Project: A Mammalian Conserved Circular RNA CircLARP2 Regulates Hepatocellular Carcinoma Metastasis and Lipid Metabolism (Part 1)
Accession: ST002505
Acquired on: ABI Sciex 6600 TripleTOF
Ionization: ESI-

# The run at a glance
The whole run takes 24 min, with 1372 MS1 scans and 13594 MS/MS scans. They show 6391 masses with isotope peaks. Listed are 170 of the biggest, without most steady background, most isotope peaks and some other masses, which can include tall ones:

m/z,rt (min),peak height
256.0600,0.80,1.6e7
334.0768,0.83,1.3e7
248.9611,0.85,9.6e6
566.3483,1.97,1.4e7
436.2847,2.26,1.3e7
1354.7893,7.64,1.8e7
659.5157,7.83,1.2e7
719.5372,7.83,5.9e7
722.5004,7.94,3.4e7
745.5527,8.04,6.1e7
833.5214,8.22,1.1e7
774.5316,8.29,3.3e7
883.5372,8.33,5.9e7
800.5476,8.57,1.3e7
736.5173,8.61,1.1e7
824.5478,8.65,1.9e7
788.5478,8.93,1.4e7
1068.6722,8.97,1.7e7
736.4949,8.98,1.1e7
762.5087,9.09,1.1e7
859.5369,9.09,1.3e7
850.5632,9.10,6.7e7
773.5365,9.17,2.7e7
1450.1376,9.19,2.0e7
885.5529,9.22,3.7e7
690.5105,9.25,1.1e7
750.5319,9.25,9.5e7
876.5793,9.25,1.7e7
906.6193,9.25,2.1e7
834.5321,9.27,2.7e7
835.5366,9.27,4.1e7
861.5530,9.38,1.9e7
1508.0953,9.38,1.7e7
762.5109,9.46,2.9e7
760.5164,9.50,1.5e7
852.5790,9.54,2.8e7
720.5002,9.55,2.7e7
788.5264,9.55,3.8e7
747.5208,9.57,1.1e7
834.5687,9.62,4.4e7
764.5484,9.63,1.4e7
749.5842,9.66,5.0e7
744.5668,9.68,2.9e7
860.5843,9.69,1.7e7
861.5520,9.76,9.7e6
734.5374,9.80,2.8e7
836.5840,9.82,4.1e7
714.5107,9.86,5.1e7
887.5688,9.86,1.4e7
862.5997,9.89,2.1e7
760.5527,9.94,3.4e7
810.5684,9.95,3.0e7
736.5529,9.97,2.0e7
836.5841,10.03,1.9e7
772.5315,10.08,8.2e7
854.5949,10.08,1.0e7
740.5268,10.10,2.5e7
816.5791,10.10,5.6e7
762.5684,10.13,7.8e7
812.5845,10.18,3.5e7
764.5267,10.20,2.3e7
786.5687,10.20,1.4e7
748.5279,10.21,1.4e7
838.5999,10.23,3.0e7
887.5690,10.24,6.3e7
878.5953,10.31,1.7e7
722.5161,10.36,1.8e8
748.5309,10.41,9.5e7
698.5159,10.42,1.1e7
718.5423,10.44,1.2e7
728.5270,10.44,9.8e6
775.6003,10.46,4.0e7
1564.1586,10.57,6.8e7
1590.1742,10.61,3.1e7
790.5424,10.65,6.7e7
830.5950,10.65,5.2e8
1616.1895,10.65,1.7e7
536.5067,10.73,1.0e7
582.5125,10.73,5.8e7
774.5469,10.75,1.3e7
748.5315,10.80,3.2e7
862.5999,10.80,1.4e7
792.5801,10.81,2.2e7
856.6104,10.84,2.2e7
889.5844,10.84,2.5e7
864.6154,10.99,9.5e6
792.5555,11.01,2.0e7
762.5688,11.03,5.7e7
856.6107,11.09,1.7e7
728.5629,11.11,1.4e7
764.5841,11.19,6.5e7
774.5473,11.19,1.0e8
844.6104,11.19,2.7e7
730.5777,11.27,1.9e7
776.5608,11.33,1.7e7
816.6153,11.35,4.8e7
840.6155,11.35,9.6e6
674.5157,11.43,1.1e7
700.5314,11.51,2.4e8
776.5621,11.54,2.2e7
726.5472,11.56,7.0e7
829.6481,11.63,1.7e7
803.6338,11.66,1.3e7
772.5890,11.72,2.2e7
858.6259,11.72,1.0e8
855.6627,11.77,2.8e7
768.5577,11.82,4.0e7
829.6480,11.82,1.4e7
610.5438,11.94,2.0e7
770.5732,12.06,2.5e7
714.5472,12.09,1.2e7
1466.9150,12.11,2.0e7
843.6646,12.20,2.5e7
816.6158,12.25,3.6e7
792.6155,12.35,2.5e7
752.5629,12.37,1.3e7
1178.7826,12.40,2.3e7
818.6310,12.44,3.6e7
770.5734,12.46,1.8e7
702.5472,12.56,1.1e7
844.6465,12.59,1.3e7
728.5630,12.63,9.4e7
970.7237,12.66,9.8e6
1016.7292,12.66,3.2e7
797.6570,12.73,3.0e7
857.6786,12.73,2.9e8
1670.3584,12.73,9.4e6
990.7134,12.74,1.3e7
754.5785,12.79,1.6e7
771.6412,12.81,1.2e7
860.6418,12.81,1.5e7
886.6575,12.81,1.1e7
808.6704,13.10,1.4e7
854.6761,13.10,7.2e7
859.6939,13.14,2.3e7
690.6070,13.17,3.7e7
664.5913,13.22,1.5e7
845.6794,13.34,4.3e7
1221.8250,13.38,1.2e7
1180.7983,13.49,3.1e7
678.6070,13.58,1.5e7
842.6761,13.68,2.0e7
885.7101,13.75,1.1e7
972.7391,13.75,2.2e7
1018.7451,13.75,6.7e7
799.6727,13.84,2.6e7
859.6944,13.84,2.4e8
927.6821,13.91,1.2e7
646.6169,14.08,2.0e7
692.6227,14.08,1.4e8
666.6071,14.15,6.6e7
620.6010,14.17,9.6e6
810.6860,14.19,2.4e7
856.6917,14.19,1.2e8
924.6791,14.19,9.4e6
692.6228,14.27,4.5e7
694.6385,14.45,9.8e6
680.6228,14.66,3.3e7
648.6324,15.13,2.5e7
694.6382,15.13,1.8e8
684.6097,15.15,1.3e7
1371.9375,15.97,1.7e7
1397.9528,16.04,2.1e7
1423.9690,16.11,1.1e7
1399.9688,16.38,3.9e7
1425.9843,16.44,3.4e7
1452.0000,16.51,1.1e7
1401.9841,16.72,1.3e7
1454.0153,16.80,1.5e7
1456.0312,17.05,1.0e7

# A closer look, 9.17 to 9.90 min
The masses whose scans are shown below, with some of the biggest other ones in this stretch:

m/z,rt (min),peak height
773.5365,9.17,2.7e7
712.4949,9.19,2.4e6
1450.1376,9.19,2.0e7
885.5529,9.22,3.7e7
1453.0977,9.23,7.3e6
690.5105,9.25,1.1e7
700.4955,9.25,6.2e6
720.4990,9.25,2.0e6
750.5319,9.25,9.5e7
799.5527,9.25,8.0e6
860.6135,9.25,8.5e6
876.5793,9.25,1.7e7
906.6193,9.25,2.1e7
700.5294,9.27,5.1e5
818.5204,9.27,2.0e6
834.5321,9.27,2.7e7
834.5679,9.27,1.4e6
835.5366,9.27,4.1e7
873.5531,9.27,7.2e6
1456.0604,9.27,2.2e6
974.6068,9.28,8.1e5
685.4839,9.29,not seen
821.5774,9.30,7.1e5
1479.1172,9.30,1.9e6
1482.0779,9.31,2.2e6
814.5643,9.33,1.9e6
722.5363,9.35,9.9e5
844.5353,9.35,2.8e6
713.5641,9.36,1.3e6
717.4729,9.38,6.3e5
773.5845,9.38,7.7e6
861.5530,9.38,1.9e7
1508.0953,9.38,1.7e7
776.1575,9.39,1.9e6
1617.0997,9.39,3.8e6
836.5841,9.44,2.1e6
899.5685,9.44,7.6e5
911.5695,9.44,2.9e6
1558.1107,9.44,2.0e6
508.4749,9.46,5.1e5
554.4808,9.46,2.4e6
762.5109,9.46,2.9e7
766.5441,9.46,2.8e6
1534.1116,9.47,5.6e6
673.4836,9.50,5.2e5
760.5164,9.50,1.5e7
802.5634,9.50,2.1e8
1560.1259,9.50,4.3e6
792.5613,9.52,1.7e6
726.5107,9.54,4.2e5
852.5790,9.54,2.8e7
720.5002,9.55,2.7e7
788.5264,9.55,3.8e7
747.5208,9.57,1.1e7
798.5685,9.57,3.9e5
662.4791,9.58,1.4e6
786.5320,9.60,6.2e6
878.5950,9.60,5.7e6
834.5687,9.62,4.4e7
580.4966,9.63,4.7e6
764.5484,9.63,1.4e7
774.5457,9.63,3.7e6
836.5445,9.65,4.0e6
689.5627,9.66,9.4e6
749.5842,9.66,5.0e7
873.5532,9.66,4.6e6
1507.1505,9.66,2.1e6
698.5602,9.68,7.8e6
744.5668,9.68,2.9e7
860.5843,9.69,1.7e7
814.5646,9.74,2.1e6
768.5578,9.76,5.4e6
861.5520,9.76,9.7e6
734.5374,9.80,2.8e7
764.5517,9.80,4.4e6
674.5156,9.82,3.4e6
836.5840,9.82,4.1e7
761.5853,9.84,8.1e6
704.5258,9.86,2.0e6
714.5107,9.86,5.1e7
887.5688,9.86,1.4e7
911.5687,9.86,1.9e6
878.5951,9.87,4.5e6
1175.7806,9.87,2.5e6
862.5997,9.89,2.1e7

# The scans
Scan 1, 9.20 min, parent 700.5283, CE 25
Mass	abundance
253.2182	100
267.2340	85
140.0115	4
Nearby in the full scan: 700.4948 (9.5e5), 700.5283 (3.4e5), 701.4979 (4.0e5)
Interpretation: C39H75NO7P-; most likely C39H76NO7P as [M-H]-. No structure assigned. Confidence 0.98.
Peaks:
  267.2340 C17H31O2-
  253.2182 C16H29O2-
  140.0115 C2H7NO4P-

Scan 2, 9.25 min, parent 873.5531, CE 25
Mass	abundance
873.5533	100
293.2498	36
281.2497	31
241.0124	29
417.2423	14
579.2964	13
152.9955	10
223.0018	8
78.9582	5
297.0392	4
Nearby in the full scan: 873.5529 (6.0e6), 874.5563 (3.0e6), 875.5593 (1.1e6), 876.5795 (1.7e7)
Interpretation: phosphatidylinositol; PI 18:1_19:2; C46H83O13P; [M-H]-.
Peaks:
  873.5533 C46H82O13P- precursor
  579.2964 C27H48O11P-
  417.2423 C21H38O6P-
  297.0392 C9H14O9P-
  293.2498 C19H33O2-
  281.2497 C18H33O2-
  241.0124 C6H10O8P-
  223.0018 C6H8O7P-
  152.9955 C3H6O5P-

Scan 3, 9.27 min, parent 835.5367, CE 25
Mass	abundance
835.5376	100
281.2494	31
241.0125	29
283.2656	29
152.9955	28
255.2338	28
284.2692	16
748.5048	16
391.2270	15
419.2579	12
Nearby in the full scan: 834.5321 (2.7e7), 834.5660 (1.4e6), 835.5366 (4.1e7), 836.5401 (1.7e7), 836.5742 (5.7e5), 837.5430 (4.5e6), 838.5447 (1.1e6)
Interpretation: The fragments point to phosphatidylinositol: PI 16:0_18:1, C43H81O13P, [M-H]-. Double-bond positions are not determined.
Peaks:
  835.5376 C43H80O13P- precursor
  419.2579 C21H40O6P-
  391.2270 C19H36O6P-
  283.2656 C18H35O2-
  281.2494 C18H33O2-
  255.2338 C16H31O2-
  241.0125 C6H10O8P-
  152.9955 C3H6O5P-

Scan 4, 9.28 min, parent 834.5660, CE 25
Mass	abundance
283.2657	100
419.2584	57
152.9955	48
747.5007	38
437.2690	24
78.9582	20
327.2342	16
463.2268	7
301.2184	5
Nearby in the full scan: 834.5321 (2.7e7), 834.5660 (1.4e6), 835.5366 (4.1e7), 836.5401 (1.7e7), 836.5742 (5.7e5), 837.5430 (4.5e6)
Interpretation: C47H81NO9P-; most likely C47H82NO9P as [M-H]-. No structure assigned. Confidence 0.95. Class: Glycerophospholipids.
Peaks:
  747.5007 C43H72O8P- loss of C4H9NO
  463.2268 C25H36O6P-
  437.2690 C21H42O7P-
  419.2584 C21H40O6P-
  327.2342 C22H31O2-
  301.2184 C20H29O2-
  283.2657 C18H35O2-
  152.9955 C3H6O5P-
Ranked candidates for C47H82NO9P [M-H]-:
  CCCCCC=CCC=CCC=CCC=CCC=CCCC(=O)OC(COC(=O)CCCCCCCCCCCCCCCCC)COP(=O)(O)OCC(N)C(C)=O, p=0.48
  other, p=0.52

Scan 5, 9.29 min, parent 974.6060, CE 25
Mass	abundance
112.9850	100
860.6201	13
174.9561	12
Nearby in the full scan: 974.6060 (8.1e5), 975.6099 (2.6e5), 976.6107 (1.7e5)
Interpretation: Ion formula probably C48H89NNaO17-. Another ion of the same compound would help confirm this. Confidence 0.71.
Peaks:
  112.9850 C2H2NaO4-

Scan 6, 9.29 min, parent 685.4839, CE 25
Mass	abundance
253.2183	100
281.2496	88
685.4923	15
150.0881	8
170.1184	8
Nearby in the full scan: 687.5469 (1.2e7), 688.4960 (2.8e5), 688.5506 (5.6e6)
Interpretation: Tentatively CCCCC=CCCCCCCCCCC(=O)OC(COC(=O)CCCCCCCCCC=CCCCCCC)COP(=O)(O)OC or a related isomer (C38H71O8P, [M-H]-). Confidence 0.51. Class: Glycerophospholipids.
Peaks:
  281.2496 C18H33O2-
  253.2183 C16H29O2-
Ranked candidates for C38H71O8P [M-H]-:
  CCCCC=CCCCCCCCCCC(=O)OC(COC(=O)CCCCCCCCCC=CCCCCCC)COP(=O)(O)OC, p=0.37
  CCCCCCC=CCCCCCCCC(=O)OCC(COP(=O)(O)OC)OC(=O)CCCCCCCC=CCCCCCCCC, p=0.17
  CCCCCC=CCCCCCCCC(=O)OCC(COP(=O)(O)OCC)OC(=O)CCCCCCCC=CCCCCCCCC, p=0.04
  other, p=0.42

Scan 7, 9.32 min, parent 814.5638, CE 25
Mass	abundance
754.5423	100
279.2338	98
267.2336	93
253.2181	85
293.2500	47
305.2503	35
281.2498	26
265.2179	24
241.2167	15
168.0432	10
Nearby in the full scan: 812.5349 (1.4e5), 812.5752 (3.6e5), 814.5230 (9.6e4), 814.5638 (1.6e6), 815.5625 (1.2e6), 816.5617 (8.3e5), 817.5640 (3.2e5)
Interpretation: [M+HCOO]- of PC 35:3, C43H80NO8P (rule-based lipid annotation).
Peaks:
  754.5423 C42H77NO8P- loss of C2H4O2
  305.2503 C20H33O2-
  293.2500 C19H33O2-
  281.2498 C18H33O2-
  279.2338 C18H31O2-
  267.2336 C17H31O2-
  265.2179 C17H29O2-
  253.2181 C16H29O2-
  168.0432 C4H11NO4P-

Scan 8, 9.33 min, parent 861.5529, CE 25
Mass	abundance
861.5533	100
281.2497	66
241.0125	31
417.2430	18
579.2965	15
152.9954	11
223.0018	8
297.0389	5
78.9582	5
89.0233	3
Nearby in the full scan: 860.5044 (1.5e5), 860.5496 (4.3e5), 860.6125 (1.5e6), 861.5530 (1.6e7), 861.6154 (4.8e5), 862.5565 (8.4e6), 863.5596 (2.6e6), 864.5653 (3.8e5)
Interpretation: phosphatidylinositol; PI 18:1_18:1; C45H83O13P; [M-H]-. Chain lengths come from the fragments; sn-positions and double-bond positions are open.
Peaks:
  861.5533 C45H82O13P- precursor
  579.2965 C27H48O11P-
  417.2430 C21H38O6P-
  297.0389 C9H14O9P-
  281.2497 C18H33O2-
  241.0125 C6H10O8P-
  223.0018 C6H8O7P-
  152.9954 C3H6O5P-

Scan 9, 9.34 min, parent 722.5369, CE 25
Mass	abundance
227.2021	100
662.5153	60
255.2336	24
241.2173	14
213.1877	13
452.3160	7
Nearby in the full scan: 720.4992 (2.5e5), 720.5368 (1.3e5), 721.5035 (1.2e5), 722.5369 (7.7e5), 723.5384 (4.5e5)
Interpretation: C38H77NO9P-; most likely C37H76NO7P as [M+HCOO]-. No structure assigned. Confidence 0.96.
Peaks:
  662.5153 C36H73NO7P- loss of C2H4O2
  452.3160 C22H47NO6P-
  255.2336 C16H31O2-
  241.2173 C15H29O2-
  227.2021 C14H27O2-
  213.1877 C13H25O2-

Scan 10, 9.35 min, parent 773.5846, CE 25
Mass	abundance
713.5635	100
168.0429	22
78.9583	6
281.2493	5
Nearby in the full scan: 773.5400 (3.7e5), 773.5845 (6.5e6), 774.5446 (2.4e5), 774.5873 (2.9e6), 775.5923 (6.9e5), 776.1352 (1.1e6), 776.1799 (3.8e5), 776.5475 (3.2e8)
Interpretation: Fragments are those of a sphingomyelin. Mass fits SM 36:2;O2, C41H81N2O6P, as [M+HCOO]-. Sum composition; the individual chains are not resolved.
Peaks:
  713.5635 C40H78N2O6P- loss of C2H4O2
  281.2493 C18H33O2-
  168.0429 C4H11NO4P-

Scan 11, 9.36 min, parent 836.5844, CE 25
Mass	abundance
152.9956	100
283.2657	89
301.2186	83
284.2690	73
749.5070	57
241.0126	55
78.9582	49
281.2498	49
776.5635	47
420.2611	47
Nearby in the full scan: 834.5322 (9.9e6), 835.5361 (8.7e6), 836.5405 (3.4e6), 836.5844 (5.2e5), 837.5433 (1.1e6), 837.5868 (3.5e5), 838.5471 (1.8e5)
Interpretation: C47H83NO9P-; most likely C46H82NO7P as [M+HCOO]-. No structure assigned. Confidence 0.94. Class: Glycerophospholipids.
Peaks:
  776.5635 C45H79NO7P- loss of C2H4O2
  301.2186 C20H29O2-
  283.2657 C18H35O2-
  281.2498 C18H33O2-
  241.0126 C6H10O8P-
  152.9956 C3H6O5P-

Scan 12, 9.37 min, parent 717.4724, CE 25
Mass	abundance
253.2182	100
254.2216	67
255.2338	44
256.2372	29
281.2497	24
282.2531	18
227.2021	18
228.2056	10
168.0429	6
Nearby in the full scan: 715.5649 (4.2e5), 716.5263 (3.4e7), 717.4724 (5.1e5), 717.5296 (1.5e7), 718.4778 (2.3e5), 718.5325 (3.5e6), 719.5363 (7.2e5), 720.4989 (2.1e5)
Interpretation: Ion formula probably C38H70O10P-.
Peaks:
  281.2497 C18H33O2-
  255.2338 C16H31O2-
  253.2182 C16H29O2-
  227.2021 C14H27O2-

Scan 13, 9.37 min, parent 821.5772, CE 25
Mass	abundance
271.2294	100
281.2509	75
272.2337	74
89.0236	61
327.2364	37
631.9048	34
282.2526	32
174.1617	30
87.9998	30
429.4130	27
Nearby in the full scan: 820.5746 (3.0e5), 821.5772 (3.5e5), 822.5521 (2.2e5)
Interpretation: Ion formula probably C43H83NO11P-. The selected precursor is its M+1 isotope peak.

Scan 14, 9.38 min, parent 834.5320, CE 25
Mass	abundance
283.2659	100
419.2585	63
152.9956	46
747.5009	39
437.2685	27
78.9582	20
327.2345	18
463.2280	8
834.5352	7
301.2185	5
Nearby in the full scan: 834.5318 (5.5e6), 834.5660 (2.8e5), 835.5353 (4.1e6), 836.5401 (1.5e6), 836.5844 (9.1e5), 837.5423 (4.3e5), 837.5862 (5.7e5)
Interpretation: Level 3: PS 18:0_22:6 | C46H78NO10P | [M-H]-. Chain lengths come from the fragments; sn-positions and double-bond positions are open.
Peaks:
  834.5352 C46H77NO10P- precursor
  747.5009 C43H72O8P- loss of C3H5NO2
  463.2280 C25H36O6P-
  437.2685 C21H42O7P-
  419.2585 C21H40O6P-
  327.2345 C22H31O2-
  301.2185 C20H29O2-
  283.2659 C18H35O2-
  152.9956 C3H6O5P-

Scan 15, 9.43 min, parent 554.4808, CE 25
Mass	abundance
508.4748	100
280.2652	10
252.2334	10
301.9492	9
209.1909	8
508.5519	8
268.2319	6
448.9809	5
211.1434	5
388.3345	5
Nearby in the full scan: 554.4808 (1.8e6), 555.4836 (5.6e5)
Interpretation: Composition C33H64NO5-; not identified further. Confidence 1.00.
Peaks:
  508.4748 C32H62NO3- loss of CH2O2
  280.2652 C18H34NO-
  252.2334 C16H30NO-
  209.1909 C14H25O-

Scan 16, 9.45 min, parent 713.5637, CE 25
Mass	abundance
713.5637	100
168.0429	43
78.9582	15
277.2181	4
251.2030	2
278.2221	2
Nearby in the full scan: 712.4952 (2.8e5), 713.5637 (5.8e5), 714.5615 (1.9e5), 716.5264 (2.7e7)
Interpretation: Appears at about the same time as scan 10, whose fragments include this mass, so it may be a piece formed before the scan. From this scan alone: Composition C40H78N2O6P-; not identified further. Another ion of the same compound would help confirm this. Confidence 0.91.
Peaks:
  713.5637 C40H78N2O6P- precursor
  277.2181 C18H29O2-
  251.2030 C16H27O2-
  168.0429 C4H11NO4P-

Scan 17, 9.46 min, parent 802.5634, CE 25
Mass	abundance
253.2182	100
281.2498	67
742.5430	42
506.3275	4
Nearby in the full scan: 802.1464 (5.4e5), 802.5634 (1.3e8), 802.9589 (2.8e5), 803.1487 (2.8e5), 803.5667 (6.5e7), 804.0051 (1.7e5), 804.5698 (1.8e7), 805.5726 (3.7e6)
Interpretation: Fragments are those of a phosphatidylcholine. Mass fits PC 16:1_18:1, C42H80NO8P, as [M+HCOO]-.
Peaks:
  742.5430 C41H77NO8P- loss of C2H4O2
  506.3275 C25H49NO7P-
  281.2498 C18H33O2-
  253.2182 C16H29O2-

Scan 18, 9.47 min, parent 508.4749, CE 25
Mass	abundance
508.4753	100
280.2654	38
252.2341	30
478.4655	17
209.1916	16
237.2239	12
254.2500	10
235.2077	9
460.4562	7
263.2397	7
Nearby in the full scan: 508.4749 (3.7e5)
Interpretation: Appears at about the same time as scan 15, which has this ion among its fragments, so it may be a piece broken off in the ion source. Going by this scan only: Composition C32H62NO3-; not identified further. Confidence 0.99. Class: Sphingolipids.
Peaks:
  508.4753 C32H62NO3- precursor
  478.4655 C31H60NO2- loss of CH2O
  280.2654 C18H34NO-
  263.2397 C18H31O-
  254.2500 C16H32NO-
  252.2341 C16H30NO-
  237.2239 C16H29O-
  235.2077 C16H27O-
  209.1916 C14H25O-

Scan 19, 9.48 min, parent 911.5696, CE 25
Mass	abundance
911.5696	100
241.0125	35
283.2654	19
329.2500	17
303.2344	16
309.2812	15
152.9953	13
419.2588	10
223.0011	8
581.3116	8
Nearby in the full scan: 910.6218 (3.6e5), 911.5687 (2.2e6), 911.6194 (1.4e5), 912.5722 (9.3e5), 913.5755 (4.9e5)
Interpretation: Fragments are those of a phosphatidylinositol. Mass fits PI 40:5, C49H85O13P, as [M-H]-.
Peaks:
  911.5696 C49H84O13P- precursor
  581.3116 C27H50O11P-
  419.2588 C21H40O6P-
  329.2500 C22H33O2-
  309.2812 C20H37O2-
  303.2344 C20H31O2-
  283.2654 C18H35O2-
  241.0125 C6H10O8P-
  223.0011 C6H8O7P-
  152.9953 C3H6O5P-

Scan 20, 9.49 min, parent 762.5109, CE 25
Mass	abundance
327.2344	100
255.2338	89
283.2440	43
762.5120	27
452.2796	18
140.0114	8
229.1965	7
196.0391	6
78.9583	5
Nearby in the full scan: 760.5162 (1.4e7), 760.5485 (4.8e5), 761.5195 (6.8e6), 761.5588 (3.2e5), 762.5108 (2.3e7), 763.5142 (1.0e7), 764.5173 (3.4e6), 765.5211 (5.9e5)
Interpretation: PE 16:0_22:6, C43H74NO8P, [M-H]-; phosphatidylethanolamine by its class-specific fragments.
Peaks:
  762.5120 C43H73NO8P- precursor
  452.2796 C21H43NO7P-
  327.2344 C22H31O2-
  283.2440 C21H31-
  255.2338 C16H31O2-
  229.1965 C17H25-
  196.0391 C5H11NO5P-
  140.0114 C2H7NO4P-
  78.9583 O3P-

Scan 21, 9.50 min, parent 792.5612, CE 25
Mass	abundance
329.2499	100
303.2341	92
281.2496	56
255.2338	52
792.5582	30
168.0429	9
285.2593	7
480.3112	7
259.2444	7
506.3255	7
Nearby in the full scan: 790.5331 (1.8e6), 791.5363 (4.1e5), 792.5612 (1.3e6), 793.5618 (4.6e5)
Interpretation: Tentatively PE-NMe2(20:4(8Z,11Z,14Z,17Z)/18:1(11Z)), CCC=CCC=CCC=CCC=CCCCCCCC(=O)OCC(COP(=O)(O)OCCN(C)C)OC(=O)CCCCCCCCCC=CCCCCCC or a related isomer (C45H80NO8P, [M-H]-). Confidence 0.52. Class: Glycerophospholipids.
Peaks:
  792.5582 C45H79NO8P- precursor
  506.3255 C25H49NO7P-
  480.3112 C23H47NO7P-
  329.2499 C22H33O2-
  303.2341 C20H31O2-
  285.2593 C21H33-
  281.2496 C18H33O2-
  259.2444 C19H31-
  255.2338 C16H31O2-
  168.0429 C4H11NO4P-

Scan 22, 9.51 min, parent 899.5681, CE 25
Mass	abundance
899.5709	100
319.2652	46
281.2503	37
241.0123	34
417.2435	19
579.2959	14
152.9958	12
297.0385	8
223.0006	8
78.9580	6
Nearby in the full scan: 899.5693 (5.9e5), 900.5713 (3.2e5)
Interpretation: Level 3: PI 18:1_21:3 | C48H85O13P | [M-H]-. Double-bond positions are not determined.
Peaks:
  899.5709 C48H84O13P- precursor
  579.2959 C27H48O11P-
  417.2435 C21H38O6P-
  319.2652 C21H35O2-
  297.0385 C9H14O9P-
  281.2503 C18H33O2-
  241.0123 C6H10O8P-
  152.9958 C3H6O5P-

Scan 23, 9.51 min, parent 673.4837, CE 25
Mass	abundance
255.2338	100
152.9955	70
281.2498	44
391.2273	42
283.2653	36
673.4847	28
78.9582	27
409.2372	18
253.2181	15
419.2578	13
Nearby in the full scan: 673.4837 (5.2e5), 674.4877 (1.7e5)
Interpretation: Fragments are those of a phosphatidic acid. Mass fits PA 34:1, C37H71O8P, as [M-H]-.
Peaks:
  673.4847 C37H70O8P- precursor
  419.2578 C21H40O6P-
  409.2372 C19H38O7P-
  391.2273 C19H36O6P-
  283.2653 C18H35O2-
  281.2498 C18H33O2-
  255.2338 C16H31O2-
  253.2181 C16H29O2-
  152.9955 C3H6O5P-

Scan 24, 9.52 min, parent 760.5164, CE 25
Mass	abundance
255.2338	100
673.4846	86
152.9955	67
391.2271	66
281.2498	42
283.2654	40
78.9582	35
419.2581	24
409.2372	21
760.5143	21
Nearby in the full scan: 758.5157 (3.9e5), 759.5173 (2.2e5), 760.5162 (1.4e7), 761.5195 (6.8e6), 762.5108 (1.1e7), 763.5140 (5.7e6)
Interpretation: [M-H]- of PS 34:1, C40H76NO10P (rule-based lipid annotation). Only the total of carbons and double bonds is known.
Peaks:
  760.5143 C40H75NO10P- precursor
  673.4846 C37H70O8P- loss of C3H5NO2
  419.2581 C21H40O6P-
  409.2372 C19H38O7P-
  391.2271 C19H36O6P-
  283.2654 C18H35O2-
  281.2498 C18H33O2-
  255.2338 C16H31O2-
  152.9955 C3H6O5P-

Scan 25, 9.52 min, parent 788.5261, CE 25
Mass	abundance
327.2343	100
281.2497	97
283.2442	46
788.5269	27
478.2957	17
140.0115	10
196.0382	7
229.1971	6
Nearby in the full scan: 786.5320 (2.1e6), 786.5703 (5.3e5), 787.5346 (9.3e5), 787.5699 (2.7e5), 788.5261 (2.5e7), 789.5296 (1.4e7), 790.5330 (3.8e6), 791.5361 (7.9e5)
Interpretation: The fragments point to phosphatidylethanolamine: PE 18:1_22:6, C45H76NO8P, [M-H]-.
Peaks:
  788.5269 C45H75NO8P- precursor
  478.2957 C23H45NO7P-
  327.2343 C22H31O2-
  283.2442 C21H31-
  281.2497 C18H33O2-
  229.1971 C17H25-
  196.0382 C5H11NO5P-
  140.0115 C2H7NO4P-

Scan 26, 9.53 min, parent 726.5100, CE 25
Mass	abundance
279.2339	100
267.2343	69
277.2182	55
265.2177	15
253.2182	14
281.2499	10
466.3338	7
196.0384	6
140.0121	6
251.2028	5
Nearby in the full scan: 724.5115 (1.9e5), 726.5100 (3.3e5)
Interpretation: Fragments are those of a phosphatidylethanolamine. Mass fits PE 17:1_18:2, C40H74NO8P, as [M-H]-. Chain lengths come from the fragments; sn-positions and double-bond positions are open.
Peaks:
  281.2499 C18H33O2-
  279.2339 C18H31O2-
  277.2182 C18H29O2-
  267.2343 C17H31O2-
  265.2177 C17H29O2-
  253.2182 C16H29O2-
  251.2028 C16H27O2-
  196.0384 C5H11NO5P-
  140.0121 C2H7NO4P-

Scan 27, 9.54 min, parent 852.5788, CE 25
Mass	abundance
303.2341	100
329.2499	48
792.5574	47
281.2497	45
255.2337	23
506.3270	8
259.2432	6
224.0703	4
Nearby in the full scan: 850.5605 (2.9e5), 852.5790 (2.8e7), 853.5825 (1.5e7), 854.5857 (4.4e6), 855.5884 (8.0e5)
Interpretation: PC 38:5, C46H82NO8P, [M+HCOO]-; phosphatidylcholine by its class-specific fragments. Sum composition; the individual chains are not resolved.
Peaks:
  792.5574 C45H79NO8P- loss of C2H4O2
  506.3270 C25H49NO7P-
  329.2499 C22H33O2-
  303.2341 C20H31O2-
  281.2497 C18H33O2-
  259.2432 C19H31-
  255.2337 C16H31O2-
  224.0703 C7H15NO5P-

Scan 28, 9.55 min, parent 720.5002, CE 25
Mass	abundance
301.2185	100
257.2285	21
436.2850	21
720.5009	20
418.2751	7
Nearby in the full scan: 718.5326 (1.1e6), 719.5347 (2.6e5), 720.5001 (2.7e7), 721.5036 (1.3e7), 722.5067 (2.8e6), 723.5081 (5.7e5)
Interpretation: Composition C41H71NO7P-; not identified further. Confidence 1.00.
Peaks:
  720.5009 C41H71NO7P- precursor
  436.2850 C21H43NO6P-
  418.2751 C21H41NO5P-
  301.2185 C20H29O2-
  257.2285 C19H29-

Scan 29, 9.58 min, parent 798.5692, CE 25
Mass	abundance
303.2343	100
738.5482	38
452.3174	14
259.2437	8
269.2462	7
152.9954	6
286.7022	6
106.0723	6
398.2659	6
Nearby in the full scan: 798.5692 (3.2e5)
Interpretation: C44H81NO9P-; most likely C43H80NO7P as [M+HCOO]-. No structure assigned. Confidence 0.97. Class: Glycerophospholipids.
Peaks:
  738.5482 C42H77NO7P- loss of C2H4O2
  452.3174 C22H47NO6P-
  303.2343 C20H31O2-
  259.2437 C19H31-
  152.9954 C3H6O5P-

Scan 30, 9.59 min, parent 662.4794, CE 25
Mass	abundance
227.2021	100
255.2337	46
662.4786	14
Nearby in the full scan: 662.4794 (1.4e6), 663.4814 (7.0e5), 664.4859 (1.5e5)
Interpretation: phosphatidylethanolamine; PE 14:0_16:0; C35H70NO8P; [M-H]-. Branching and the place of the chain on the backbone are not determined.
Peaks:
  662.4786 C35H69NO8P- precursor
  255.2337 C16H31O2-
  227.2021 C14H27O2-

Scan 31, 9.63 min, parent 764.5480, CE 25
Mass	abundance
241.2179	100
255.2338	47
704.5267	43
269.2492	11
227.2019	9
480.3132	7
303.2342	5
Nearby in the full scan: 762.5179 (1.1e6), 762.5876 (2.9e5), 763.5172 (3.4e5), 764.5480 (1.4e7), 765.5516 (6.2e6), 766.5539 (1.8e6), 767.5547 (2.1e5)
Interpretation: phosphatidylcholine; PC 15:0_16:0; C39H78NO8P; [M+HCOO]-. The spectrum gives chain length, not branching or attachment site.
Peaks:
  704.5267 C38H75NO8P- loss of C2H4O2
  303.2342 C20H31O2-
  269.2492 C17H33O2-
  255.2338 C16H31O2-
  241.2179 C15H29O2-
  227.2019 C14H27O2-

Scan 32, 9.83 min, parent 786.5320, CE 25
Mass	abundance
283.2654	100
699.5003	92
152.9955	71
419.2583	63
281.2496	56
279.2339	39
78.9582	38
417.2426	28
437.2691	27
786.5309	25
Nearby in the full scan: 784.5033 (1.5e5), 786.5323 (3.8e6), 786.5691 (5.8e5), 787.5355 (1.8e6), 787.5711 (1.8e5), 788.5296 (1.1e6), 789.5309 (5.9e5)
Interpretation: Elutes with scan 31, and the two masses fit one molecule, C39H78NO8P, as [M+HCOO]- there and [M-H+HCOONa]- here. Without that clue: [M-H]- of PS 36:2, C42H78NO10P (rule-based lipid annotation).
Peaks:
  786.5309 C42H77NO10P- precursor
  699.5003 C39H72O8P- loss of C3H5NO2
  437.2691 C21H42O7P-
  419.2583 C21H40O6P-
  417.2426 C21H38O6P-
  283.2654 C18H35O2-
  281.2496 C18H33O2-
  279.2339 C18H31O2-
  152.9955 C3H6O5P-

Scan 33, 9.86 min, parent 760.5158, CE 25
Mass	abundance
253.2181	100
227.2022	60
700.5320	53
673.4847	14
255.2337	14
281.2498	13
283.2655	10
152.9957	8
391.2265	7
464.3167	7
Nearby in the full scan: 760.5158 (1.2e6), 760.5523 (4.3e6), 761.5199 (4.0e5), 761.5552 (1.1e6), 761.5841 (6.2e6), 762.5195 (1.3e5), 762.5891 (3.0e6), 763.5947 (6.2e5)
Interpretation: Composition C40H75NO10P-; not identified further. Confidence 1.00. Class: Glycerophospholipids.
Peaks:
  673.4847 C37H70O8P- loss of C3H5NO2
  464.3167 C23H47NO6P-
  391.2265 C19H36O6P-
  283.2655 C18H35O2-
  281.2498 C18H33O2-
  255.2337 C16H31O2-
  253.2181 C16H29O2-
  227.2022 C14H27O2-
  152.9957 C3H6O5P-

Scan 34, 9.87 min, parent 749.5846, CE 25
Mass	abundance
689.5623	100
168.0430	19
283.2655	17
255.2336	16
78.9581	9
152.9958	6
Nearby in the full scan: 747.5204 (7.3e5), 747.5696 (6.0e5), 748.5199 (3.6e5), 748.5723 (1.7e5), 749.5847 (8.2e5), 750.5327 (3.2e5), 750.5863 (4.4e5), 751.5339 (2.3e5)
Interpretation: Lipid: SM 34:0;O2 (C39H81N2O6P, [M+HCOO]-).
Peaks:
  689.5623 C38H78N2O6P- loss of C2H4O2
  283.2655 C18H35O2-
  255.2336 C16H31O2-
  168.0430 C4H11NO4P-
  152.9958 C3H6O5P-

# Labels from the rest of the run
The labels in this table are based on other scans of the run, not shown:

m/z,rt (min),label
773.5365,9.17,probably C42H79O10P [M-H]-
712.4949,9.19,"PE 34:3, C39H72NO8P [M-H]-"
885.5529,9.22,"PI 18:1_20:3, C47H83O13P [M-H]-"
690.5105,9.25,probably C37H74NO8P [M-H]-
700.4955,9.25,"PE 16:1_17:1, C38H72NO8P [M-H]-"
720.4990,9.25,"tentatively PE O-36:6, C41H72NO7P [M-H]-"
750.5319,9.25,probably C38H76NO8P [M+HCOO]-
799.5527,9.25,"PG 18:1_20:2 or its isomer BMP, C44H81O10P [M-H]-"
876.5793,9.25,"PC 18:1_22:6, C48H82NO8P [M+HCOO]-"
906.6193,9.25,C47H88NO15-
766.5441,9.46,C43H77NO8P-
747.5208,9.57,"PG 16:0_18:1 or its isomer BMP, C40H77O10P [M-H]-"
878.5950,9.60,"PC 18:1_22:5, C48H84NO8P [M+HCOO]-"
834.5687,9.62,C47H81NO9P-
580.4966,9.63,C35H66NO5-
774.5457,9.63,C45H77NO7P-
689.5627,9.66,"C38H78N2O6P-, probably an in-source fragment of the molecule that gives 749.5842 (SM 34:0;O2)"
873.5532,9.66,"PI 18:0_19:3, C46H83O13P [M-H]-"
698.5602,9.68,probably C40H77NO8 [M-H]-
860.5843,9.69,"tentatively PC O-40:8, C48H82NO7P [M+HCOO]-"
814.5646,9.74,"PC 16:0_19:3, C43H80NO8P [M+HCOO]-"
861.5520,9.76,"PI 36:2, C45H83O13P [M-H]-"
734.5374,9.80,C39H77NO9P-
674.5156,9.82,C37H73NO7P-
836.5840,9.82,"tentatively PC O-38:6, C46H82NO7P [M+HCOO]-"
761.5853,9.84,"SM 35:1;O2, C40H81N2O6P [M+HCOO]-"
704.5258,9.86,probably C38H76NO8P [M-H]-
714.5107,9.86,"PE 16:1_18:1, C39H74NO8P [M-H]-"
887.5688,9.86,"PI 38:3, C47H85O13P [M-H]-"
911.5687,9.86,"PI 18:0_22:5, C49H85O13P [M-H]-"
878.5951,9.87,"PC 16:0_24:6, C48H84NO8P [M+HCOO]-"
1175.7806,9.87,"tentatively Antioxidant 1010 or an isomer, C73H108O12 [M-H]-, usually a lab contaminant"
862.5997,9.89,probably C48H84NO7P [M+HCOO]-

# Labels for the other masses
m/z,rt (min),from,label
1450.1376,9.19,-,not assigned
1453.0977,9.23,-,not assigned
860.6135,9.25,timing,probably [M-H]- of the molecule that gives 906.6193 (C46H87NO13)
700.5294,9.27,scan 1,probably C39H76NO7P [M-H]-
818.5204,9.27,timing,probably [M+HCOO+HCOONa]- of the molecule that gives 750.5319 (C38H76NO8P)
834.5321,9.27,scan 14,"PS 18:0_22:6, C46H78NO10P [M-H]-"
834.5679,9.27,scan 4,probably C47H82NO9P [M-H]-
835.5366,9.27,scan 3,"PI 16:0_18:1, C43H81O13P [M-H]-"
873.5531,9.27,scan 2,"PI 18:1_19:2, C46H83O13P [M-H]-"
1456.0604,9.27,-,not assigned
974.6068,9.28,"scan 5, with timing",probably [M+HCOO+HCOONa]- of the molecule that gives 906.6193 (C46H87NO13)
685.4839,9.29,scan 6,"tentatively CCCCC=CCCCCCCCCCC(=O)OC(COC(=O)CCCCCCCCCC=CCCCCCC)COP(=O)(O)OC or an isomer, C38H71O8P [M-H]- (not in the survey scan, so doubtful)"
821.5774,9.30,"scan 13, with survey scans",probably an isotope peak of 820.5735
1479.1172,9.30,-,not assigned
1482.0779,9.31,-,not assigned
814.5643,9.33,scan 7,"PC 35:3, C43H80NO8P [M+HCOO]-"
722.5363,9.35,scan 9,probably C37H76NO7P [M+HCOO]-
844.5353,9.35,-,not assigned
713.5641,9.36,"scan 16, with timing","C40H78N2O6P-, probably an in-source fragment of the molecule that gives 773.5845 (SM 36:2;O2)"
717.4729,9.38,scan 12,tentatively C38H70O10P-
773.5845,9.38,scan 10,"SM 36:2;O2, C41H81N2O6P [M+HCOO]-"
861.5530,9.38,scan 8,"PI 18:1_18:1, C45H83O13P [M-H]-"
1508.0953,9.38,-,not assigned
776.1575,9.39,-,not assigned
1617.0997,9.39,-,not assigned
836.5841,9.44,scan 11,probably C46H82NO7P [M+HCOO]-
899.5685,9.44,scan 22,"PI 18:1_21:3, C48H85O13P [M-H]-"
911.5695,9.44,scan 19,"PI 40:5, C49H85O13P [M-H]-"
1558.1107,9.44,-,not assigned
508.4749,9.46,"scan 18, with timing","C32H62NO3-, probably an in-source fragment of the molecule that gives 554.4808 (C33H64NO5-)"
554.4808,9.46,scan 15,C33H64NO5-
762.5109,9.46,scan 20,"PE 16:0_22:6, C43H74NO8P [M-H]-"
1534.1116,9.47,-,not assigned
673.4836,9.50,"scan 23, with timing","PA 34:1, C37H71O8P [M-H]-, though it may just be an in-source fragment of the molecule that gives 760.5164 (PS 34:1)"
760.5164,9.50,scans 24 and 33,"PS 34:1, C40H76NO10P [M-H]-"
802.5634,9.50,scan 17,"PC 16:1_18:1, C42H80NO8P [M+HCOO]-"
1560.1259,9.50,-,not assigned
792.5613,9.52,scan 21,"tentatively PE-NMe2(20:4(8Z,11Z,14Z,17Z)/18:1(11Z)) or an isomer, C45H80NO8P [M-H]-"
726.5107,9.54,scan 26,"PE 17:1_18:2, C40H74NO8P [M-H]-"
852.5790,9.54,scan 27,"PC 38:5, C46H82NO8P [M+HCOO]-"
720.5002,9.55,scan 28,C41H71NO7P-
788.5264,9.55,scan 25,"PE 18:1_22:6, C45H76NO8P [M-H]-"
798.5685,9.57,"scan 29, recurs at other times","probably C43H80NO7P [M+HCOO]- (perhaps background, or a peak's tail)"
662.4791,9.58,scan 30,"PE 14:0_16:0, C35H70NO8P [M-H]-"
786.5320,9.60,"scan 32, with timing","PS 36:2, C42H78NO10P [M-H]-, though it may just be [M-H+HCOONa]- of the molecule that gives 764.5484 (PC 15:0_16:0)"
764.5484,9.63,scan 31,"PC 15:0_16:0, C39H78NO8P [M+HCOO]-"
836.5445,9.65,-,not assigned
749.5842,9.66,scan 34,"SM 34:0;O2, C39H81N2O6P [M+HCOO]-"
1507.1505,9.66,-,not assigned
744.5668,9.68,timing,probably [M+HCOO]- of the molecule that gives 698.5602 (C40H77NO8)
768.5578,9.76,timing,probably [M-H]- of the molecule that gives 814.5646 (PC 16:0_19:3)
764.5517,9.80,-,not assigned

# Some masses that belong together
- At 9.25 min, 2 masses probably come from one molecule, C38H76NO8P: 750.5319 [M+HCOO]- and 818.5204 [M+HCOO+HCOONa]-.
- At 9.25 min, 3 masses probably come from one molecule, C46H87NO13: 906.6193 [M+HCOO]-, 860.6135 [M-H]- and 974.6068 [M+HCOO+HCOONa]-.
- At 9.38 min, 2 masses probably come from one molecule, SM 36:2;O2 (C41H81N2O6P): 773.5845 [M+HCOO]- and 713.5641 fragment.
- At 9.66 min, 2 masses probably come from one molecule, SM 34:0;O2 (C39H81N2O6P): 749.5842 [M+HCOO]- and 689.5627 fragment.
- At 9.68 min, 2 masses probably come from one molecule, C40H77NO8: 698.5602 [M-H]- and 744.5668 [M+HCOO]-.
- At 9.74 min, 2 masses probably come from one molecule, PC 16:0_19:3 (C43H80NO8P): 814.5646 [M+HCOO]- and 768.5578 [M-H]-.